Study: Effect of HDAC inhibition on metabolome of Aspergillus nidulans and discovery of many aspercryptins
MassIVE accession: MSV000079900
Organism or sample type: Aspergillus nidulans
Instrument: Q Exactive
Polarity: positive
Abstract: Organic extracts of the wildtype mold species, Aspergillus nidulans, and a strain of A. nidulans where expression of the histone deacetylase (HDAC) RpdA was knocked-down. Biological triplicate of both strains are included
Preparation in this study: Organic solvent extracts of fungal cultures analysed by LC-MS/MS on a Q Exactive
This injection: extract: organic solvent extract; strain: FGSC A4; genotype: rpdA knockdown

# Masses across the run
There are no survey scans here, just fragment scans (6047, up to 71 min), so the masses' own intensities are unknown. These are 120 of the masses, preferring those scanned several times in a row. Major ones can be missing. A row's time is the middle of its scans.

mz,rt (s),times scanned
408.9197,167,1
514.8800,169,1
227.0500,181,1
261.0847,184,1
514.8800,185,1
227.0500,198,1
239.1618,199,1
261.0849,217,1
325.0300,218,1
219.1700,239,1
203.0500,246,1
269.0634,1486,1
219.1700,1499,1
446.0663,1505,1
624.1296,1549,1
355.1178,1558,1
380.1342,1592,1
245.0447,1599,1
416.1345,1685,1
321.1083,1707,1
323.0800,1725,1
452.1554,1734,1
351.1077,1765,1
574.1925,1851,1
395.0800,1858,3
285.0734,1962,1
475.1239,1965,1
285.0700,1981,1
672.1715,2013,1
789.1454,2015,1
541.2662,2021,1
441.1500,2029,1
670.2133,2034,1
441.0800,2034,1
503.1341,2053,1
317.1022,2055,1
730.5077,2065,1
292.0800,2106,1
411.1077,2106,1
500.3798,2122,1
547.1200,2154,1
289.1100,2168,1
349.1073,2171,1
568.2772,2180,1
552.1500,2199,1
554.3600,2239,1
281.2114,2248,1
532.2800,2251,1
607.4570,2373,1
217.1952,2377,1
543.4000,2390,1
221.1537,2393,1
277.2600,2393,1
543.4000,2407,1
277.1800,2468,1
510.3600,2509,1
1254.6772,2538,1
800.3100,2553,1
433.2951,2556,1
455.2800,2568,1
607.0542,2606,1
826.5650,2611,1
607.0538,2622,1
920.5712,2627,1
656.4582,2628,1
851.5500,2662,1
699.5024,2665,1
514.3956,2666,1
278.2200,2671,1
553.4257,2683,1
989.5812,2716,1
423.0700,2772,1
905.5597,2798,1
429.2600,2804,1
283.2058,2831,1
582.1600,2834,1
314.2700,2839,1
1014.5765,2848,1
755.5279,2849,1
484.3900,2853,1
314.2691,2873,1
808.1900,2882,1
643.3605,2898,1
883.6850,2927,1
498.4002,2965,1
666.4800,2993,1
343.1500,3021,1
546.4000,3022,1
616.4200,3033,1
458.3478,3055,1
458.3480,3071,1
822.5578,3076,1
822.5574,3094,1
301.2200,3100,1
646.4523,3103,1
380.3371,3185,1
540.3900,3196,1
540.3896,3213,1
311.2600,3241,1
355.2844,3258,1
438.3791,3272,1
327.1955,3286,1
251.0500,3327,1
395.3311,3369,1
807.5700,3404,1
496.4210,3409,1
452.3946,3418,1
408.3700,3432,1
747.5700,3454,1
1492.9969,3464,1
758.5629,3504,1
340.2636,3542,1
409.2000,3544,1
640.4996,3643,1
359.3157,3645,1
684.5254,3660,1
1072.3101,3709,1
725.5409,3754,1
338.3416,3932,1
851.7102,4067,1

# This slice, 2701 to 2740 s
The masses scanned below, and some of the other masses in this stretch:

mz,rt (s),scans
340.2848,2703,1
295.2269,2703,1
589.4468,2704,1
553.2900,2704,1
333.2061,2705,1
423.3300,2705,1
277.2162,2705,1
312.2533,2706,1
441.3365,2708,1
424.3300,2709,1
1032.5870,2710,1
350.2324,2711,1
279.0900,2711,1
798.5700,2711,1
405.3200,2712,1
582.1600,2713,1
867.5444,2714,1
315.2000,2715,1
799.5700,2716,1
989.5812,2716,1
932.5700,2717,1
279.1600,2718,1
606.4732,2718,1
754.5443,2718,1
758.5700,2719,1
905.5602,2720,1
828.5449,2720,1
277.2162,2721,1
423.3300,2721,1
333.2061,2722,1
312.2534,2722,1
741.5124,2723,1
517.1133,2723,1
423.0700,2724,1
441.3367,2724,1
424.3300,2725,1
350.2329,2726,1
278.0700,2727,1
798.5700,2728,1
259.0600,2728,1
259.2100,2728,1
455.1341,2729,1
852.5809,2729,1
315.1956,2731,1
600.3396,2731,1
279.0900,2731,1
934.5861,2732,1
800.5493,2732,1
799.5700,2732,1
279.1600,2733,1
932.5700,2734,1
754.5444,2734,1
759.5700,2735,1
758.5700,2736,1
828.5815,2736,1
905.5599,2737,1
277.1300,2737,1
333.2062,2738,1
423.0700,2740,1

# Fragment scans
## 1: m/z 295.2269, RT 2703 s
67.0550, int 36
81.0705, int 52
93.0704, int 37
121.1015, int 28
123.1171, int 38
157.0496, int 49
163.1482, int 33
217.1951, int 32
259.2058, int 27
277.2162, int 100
Fragments: 277.2162 C18H29O2+, 163.1482 C12H19+, 123.1171 C9H15+, 93.0704 C7H9+, 81.0705 C6H9+, 67.0550 C5H7+. Composition C18H31O3+; not identified further. Estimated probability 1.00.

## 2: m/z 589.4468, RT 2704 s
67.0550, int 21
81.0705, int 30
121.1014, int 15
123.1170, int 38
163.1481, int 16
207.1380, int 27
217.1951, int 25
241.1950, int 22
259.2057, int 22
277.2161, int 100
Fragments: 277.2161 C18H29O2+, 123.1170 C9H15+, 81.0705 C6H9+. Composition C36H61O6+; not identified further. Estimated probability 1.00.

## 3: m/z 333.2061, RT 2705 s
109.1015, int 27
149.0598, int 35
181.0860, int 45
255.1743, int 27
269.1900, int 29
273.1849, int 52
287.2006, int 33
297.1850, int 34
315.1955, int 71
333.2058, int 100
Peaks explained: 315.1955 C20H27O3+, 273.1849 C18H25O2+, 181.0860 C10H13O3+. Composition C20H29O4+; not identified further. Estimated probability 1.00.

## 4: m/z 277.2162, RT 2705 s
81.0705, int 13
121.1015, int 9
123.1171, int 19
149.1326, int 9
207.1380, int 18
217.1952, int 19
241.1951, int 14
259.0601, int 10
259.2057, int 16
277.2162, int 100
Fragment formulas: 259.2057 C18H27O+, 241.1951 C18H25+, 217.1952 C16H25+, 207.1380 C13H19O2+, 123.1171 C9H15+, 81.0705 C6H9+. Composition C18H29O2+; not identified further. May be an in-source fragment. Estimated probability 1.00.

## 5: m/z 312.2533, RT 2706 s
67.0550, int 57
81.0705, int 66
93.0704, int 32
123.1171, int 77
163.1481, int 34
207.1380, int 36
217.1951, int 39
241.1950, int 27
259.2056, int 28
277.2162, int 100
Assigned ions: 277.2162 C18H29O2+, 217.1951 C16H25+, 163.1481 C12H19+, 123.1171 C9H15+, 93.0704 C7H9+, 81.0705 C6H9+. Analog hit: 2-(7-hydroxy-6-methyloctyl)-2H-furan-5-one | CC(O)C(C)CCCCCC1C=CC(=O)O1 | [M+NH4]+ | delta +68.0626 | +C5H8. Formula C18H30O3, [M+NH4]+. The scaffold is a hypothesis.

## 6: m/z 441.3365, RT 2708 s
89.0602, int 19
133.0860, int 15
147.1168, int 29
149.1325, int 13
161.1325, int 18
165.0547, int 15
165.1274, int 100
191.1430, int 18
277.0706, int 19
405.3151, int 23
Assigned ions: 405.3151 C29H41O+, 165.1274 C11H17O+, 161.1325 C12H17+, 147.1168 C11H15+. Composition C29H45O3+; not identified further. Estimated probability 0.99.

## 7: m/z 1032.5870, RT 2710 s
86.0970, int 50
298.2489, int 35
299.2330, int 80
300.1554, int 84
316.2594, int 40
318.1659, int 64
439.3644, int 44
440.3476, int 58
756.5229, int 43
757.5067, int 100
By mass alone: 86.0970 C5H12N+.

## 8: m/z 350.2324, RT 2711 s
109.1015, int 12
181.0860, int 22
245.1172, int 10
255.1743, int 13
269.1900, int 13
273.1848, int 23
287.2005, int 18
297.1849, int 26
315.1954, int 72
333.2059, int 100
Mass differences fit NH3 to 333.2059, H2O + NH3 to 315.1954. Fragments: 315.1954 C20H27O3+, 297.1849 C20H25O2+, 273.1848 C18H25O2+, 181.0860 C10H13O3+. Ion C20H32NO4+, likely [M+NH4]+ of C20H28O4; structure open. Estimated probability 0.99.

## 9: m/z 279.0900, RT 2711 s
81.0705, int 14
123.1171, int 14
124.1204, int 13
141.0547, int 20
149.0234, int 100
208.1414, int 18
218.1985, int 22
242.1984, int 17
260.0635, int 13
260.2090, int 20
By mass alone: 141.0547 C7H9O3+, 123.1171 C9H15+, 81.0705 C6H9+. Tentative formulas, best first: C11H19O6S+, score 0.42.

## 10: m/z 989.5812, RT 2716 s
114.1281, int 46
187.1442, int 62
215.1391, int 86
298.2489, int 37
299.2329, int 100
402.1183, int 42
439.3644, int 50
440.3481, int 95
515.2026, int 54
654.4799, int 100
By mass alone: 114.1281 C7H16N+.

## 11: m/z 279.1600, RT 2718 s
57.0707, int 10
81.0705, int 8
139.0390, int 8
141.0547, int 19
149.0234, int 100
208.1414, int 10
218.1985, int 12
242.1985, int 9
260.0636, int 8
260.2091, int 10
Ion C16H23O4+, likely [M+H]+ of C16H22O4; structure open. This scan alone may not settle the call. Estimated probability 0.84.

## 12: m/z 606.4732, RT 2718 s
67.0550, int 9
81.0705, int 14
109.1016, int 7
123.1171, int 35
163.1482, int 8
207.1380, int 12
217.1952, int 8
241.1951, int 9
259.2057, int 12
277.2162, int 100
Level 4: C36H60O6 | [M+NH4]+.

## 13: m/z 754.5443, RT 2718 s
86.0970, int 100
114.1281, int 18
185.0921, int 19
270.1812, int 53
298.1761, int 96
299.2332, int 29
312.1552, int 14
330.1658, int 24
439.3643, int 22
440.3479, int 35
Fragment formulas: 299.2332 C16H31N2O3+, 86.0970 C5H12N+. Best ion formula, uncertain: C38H72N7O8+. Estimated probability 0.65.

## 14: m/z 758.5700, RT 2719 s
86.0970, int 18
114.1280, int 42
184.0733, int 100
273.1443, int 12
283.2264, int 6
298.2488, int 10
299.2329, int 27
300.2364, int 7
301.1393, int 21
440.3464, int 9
Fragments: 184.0733 C5H15NO4P+, 114.1280 C7H16N+. Fragments are those of a phosphatidylcholine. Mass fits PC 34:2, C42H80NO8P, as [M+H]+. Sum composition; the individual chains are not resolved.

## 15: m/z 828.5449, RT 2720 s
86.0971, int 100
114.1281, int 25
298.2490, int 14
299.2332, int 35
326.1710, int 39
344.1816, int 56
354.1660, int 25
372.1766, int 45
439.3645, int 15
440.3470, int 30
By mass alone: 114.1281 C7H16N+, 86.0971 C5H12N+.

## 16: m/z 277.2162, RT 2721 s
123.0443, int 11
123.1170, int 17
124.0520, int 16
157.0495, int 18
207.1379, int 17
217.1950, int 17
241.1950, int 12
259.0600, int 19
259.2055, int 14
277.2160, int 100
Mass differences fit H2O to 259.2055, 2 H2O to 241.1950, C2H4O2 to 217.1950. Composition C18H29O2+; not identified further. May be an in-source fragment. Estimated probability 1.00.

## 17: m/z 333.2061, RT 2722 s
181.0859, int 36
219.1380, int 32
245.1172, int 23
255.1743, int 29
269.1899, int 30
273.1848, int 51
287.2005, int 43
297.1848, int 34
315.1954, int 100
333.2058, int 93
Mass differences fit H2O to 315.1954, 2 H2O to 297.1848, CH2O2 to 287.2005, C2H4O2 to 273.1848. Fragments: 315.1954 C20H27O3+, 297.1848 C20H25O2+, 287.2005 C19H27O2+, 255.1743 C18H23O+, 219.1380 C14H19O2+, 181.0859 C10H13O3+. Ion C20H29O4+, likely [M+H]+ of C20H28O4; structure open. Estimated probability 0.84.

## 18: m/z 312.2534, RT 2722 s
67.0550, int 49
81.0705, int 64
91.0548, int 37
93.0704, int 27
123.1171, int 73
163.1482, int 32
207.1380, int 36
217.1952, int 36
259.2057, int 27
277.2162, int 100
Fragment formulas: 277.2162 C18H29O2+, 123.1171 C9H15+, 91.0548 C7H7+, 81.0705 C6H9+. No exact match. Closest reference: 2-(7-hydroxy-6-methyloctyl)-2H-furan-5-one, CC(O)C(C)CCCCCC1C=CC(=O)O1 ([M+NH4]+ 244.1907), shifted by +68.0626 (+C5H8). Likely C18H30O3, observed as [M+NH4]+. The formula is firmer than the structure.

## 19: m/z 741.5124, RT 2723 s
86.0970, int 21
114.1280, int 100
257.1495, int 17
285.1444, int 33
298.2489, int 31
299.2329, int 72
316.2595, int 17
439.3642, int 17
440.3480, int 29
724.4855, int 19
Fragments: 114.1280 C7H16N+, 86.0970 C5H12N+. Best ion formula, uncertain: C37H69N6O9+. Estimated probability 0.61.

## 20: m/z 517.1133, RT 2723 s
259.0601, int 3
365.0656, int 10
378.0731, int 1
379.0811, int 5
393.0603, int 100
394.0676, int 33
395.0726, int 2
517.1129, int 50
Ion C28H21O10+, likely [M+H]+ of C28H20O10; structure open.

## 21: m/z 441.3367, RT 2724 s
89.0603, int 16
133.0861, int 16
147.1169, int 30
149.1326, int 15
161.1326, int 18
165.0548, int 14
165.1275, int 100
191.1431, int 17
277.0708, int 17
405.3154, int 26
Assigned product ions: 405.3154 C29H41O+, 165.1275 C11H17O+, 161.1326 C12H17+, 147.1169 C11H15+. Composition C29H45O3+; not identified further. Estimated probability 0.99.

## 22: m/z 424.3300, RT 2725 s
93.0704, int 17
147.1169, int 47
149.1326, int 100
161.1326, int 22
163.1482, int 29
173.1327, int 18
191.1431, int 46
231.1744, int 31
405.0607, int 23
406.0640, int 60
By mass alone: 173.1327 C13H17+, 163.1482 C12H19+, 161.1326 C12H17+, 149.1326 C11H17+, 147.1169 C11H15+.

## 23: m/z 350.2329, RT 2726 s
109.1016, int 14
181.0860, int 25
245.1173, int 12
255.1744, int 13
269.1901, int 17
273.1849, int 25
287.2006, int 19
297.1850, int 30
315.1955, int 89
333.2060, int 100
Fragments: 333.2060 C20H29O4+, 315.1955 C20H27O3+, 297.1850 C20H25O2+, 287.2006 C19H27O2+, 273.1849 C18H25O2+, 181.0860 C10H13O3+. Ion C20H32NO4+, likely [M+NH4]+ of C20H28O4; structure open. Estimated probability 0.99.

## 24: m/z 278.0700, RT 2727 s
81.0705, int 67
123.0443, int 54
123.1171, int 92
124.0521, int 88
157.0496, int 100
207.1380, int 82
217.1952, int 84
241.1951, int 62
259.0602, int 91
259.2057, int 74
By mass alone: 123.1171 C9H15+, 123.0443 C7H7O2+, 81.0705 C6H9+.

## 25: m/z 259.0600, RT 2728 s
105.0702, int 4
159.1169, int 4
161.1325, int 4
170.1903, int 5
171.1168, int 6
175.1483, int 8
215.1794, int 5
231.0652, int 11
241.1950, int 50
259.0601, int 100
Mass differences fit CO to 231.0652. Best ion formula, uncertain: C14H11O5+. May be an in-source fragment.

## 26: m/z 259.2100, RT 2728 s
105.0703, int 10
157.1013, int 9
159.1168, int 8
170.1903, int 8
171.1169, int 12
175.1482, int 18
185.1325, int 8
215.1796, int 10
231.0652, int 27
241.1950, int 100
No confident match or formula.

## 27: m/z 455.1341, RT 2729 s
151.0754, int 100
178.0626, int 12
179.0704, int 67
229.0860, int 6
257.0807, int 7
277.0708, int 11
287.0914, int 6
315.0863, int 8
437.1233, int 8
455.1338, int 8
Ion C24H23O9+, likely [M+H]+ of C24H22O9; structure open. Estimated probability 0.75.

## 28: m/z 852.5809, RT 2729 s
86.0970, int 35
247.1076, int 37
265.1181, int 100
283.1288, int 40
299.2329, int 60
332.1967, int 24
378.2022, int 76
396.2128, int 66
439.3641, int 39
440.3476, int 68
By mass alone: 86.0970 C5H12N+.

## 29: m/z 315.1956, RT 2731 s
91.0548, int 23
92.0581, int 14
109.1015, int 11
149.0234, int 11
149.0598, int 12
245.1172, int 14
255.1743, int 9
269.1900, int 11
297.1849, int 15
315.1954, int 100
Comes out with scan 23, and the two masses fit one molecule, C20H28O4, as [M+NH4]+ there and [M+H-H2O]+ here. The ion is then C20H27O3+.

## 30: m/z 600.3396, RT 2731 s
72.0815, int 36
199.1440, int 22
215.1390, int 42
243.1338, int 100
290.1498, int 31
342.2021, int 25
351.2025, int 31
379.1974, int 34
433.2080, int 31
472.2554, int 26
By mass alone: 72.0815 C4H10N+.

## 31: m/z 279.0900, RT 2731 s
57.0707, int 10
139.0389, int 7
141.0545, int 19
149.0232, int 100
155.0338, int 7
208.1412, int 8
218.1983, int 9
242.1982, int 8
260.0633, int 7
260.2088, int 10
Not annotated.

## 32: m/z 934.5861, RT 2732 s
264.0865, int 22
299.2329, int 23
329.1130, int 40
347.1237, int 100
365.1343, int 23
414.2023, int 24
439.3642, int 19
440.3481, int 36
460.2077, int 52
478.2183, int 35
Tentatively Aspercryptin, CCCCCCCCCCC(CO)NC(=O)C(CC(N)=O)NC(=O)C(CCCCCC)NC(=O)C(NC(=O)C(NC(=O)C(CO)N1Cc2c(cc(O)c(C)c2OC)C1=O)C(C)O)C(C)CC or a related isomer (C47H79N7O12, [M+H]+). Estimated probability 0.63. Likely class: Carboxylic acids and derivatives.

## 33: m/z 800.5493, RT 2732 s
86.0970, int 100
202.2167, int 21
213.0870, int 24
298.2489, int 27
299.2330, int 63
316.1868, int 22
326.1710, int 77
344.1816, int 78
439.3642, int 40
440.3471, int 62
By mass alone: 86.0970 C5H12N+.

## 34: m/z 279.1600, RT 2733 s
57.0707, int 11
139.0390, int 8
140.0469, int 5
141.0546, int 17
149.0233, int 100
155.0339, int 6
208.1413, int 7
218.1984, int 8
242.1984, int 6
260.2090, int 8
Fragment formulas: 149.0233 C8H5O3+, 141.0546 C7H9O3+, 57.0707 C4H9+. Composition C16H23O4+; not identified further. Estimated probability 0.98. Likely class: Benzene and substituted derivatives.
Possible structures for C16H22O4 [M+H]+ (probability): Dibutyl phthalate, CCCCOC(=O)c1ccccc1C(=O)OCCCC (0.10); Diisobutyl phthalate, CC(C)COC(=O)c1ccccc1C(=O)OCC(C)C (0.06); Octyl hydrogen phthalate, CCCCCCCCOC(=O)c1ccccc1C(=O)O (0.03); other (0.81)

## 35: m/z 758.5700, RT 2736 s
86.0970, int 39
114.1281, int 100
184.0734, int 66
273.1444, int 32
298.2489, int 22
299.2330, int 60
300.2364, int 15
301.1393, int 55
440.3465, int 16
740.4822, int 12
Fragment formulas: 184.0734 C5H15NO4P+, 114.1281 C7H16N+, 86.0970 C5H12N+. Fragments are those of a phosphatidylcholine. Mass fits PC 34:2, C42H80NO8P, as [M+H]+.

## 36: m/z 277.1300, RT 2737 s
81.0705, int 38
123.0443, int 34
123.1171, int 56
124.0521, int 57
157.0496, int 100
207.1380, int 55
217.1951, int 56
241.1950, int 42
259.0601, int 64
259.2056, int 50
By mass alone: 123.1171 C9H15+, 81.0705 C6H9+.

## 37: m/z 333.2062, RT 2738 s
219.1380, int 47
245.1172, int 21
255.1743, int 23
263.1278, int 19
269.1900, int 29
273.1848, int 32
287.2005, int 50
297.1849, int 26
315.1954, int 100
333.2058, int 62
Fragment formulas: 315.1954 C20H27O3+, 297.1849 C20H25O2+, 287.2005 C19H27O2+, 269.1900 C19H25O+, 255.1743 C18H23O+, 219.1380 C14H19O2+. Composition C20H29O4+; not identified further. Estimated probability 1.00.

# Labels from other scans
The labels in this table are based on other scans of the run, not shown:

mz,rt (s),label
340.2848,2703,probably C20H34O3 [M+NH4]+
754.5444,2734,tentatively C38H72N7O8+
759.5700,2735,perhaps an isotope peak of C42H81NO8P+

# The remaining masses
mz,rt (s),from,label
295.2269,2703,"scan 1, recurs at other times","C18H31O3+ (perhaps background, or a peak's tail)"
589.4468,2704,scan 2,C36H61O6+
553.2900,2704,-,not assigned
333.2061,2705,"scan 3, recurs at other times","C20H29O4+ (perhaps background, or a peak's tail)"
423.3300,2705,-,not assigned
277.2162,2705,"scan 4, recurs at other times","C18H29O2+ (perhaps background, or a peak's tail)"
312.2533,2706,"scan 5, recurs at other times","probably C18H30O3 [M+NH4]+ (perhaps background, or a peak's tail)"
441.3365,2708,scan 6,C29H45O3+
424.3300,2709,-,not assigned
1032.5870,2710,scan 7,not assigned
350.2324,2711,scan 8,probably C20H28O4 [M+NH4]+
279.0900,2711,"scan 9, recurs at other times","not assigned (perhaps background, or a peak's tail)"
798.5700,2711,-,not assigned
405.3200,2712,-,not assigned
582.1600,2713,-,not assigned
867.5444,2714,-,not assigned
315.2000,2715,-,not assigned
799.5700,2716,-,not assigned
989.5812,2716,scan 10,not assigned
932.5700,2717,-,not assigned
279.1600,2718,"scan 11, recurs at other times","probably C16H22O4 [M+H]+ (perhaps background, or a peak's tail)"
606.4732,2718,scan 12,probably C36H60O6 [M+NH4]+
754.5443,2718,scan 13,tentatively C38H72N7O8+
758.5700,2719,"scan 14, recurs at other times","PC 34:2, C42H80NO8P [M+H]+ (perhaps background, or a peak's tail)"
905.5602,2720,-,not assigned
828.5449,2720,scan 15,not assigned
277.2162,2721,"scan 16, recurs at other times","C18H29O2+ (perhaps background, or a peak's tail)"
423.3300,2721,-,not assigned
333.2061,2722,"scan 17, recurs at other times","probably C20H28O4 [M+H]+ (perhaps background, or a peak's tail)"
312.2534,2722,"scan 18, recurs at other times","probably C18H30O3 [M+NH4]+ (perhaps background, or a peak's tail)"
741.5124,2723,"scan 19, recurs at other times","tentatively C37H69N6O9+ (perhaps background, or a peak's tail)"
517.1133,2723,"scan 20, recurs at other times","probably C28H20O10 [M+H]+ (perhaps background, or a peak's tail)"
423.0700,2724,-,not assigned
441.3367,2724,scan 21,C29H45O3+
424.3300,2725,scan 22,not assigned
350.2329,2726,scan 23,probably C20H28O4 [M+NH4]+
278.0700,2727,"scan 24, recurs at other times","not assigned (perhaps background, or a peak's tail)"
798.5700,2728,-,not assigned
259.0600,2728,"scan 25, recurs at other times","tentatively C14H11O5+ (perhaps background, or a peak's tail)"
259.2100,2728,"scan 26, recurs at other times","not assigned (perhaps background, or a peak's tail)"
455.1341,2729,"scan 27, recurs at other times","probably C24H22O9 [M+H]+ (perhaps background, or a peak's tail)"
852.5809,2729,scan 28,not assigned
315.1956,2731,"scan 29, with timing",probably [M+H-H2O]+ of the molecule that gives 350.2329 (C20H28O4)
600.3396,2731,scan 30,not assigned
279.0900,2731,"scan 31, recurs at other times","not assigned (perhaps background, or a peak's tail)"
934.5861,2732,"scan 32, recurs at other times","tentatively Aspercryptin or an isomer, C47H79N7O12 [M+H]+ (perhaps background, or a peak's tail)"
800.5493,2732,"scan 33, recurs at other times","not assigned (perhaps background, or a peak's tail)"
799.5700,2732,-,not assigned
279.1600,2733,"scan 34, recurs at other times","C16H23O4+ (perhaps background, or a peak's tail)"
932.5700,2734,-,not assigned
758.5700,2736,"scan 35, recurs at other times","PC 34:2, C42H80NO8P [M+H]+ (perhaps background, or a peak's tail)"
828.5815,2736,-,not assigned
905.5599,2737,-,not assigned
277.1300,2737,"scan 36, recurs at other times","not assigned (perhaps background, or a peak's tail)"
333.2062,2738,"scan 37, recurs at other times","C20H29O4+ (perhaps background, or a peak's tail)"
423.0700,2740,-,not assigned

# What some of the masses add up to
- At 2726 s, 2 masses probably come from one molecule, C20H28O4: 350.2329 [M+NH4]+ and 315.1956 [M+H-H2O]+.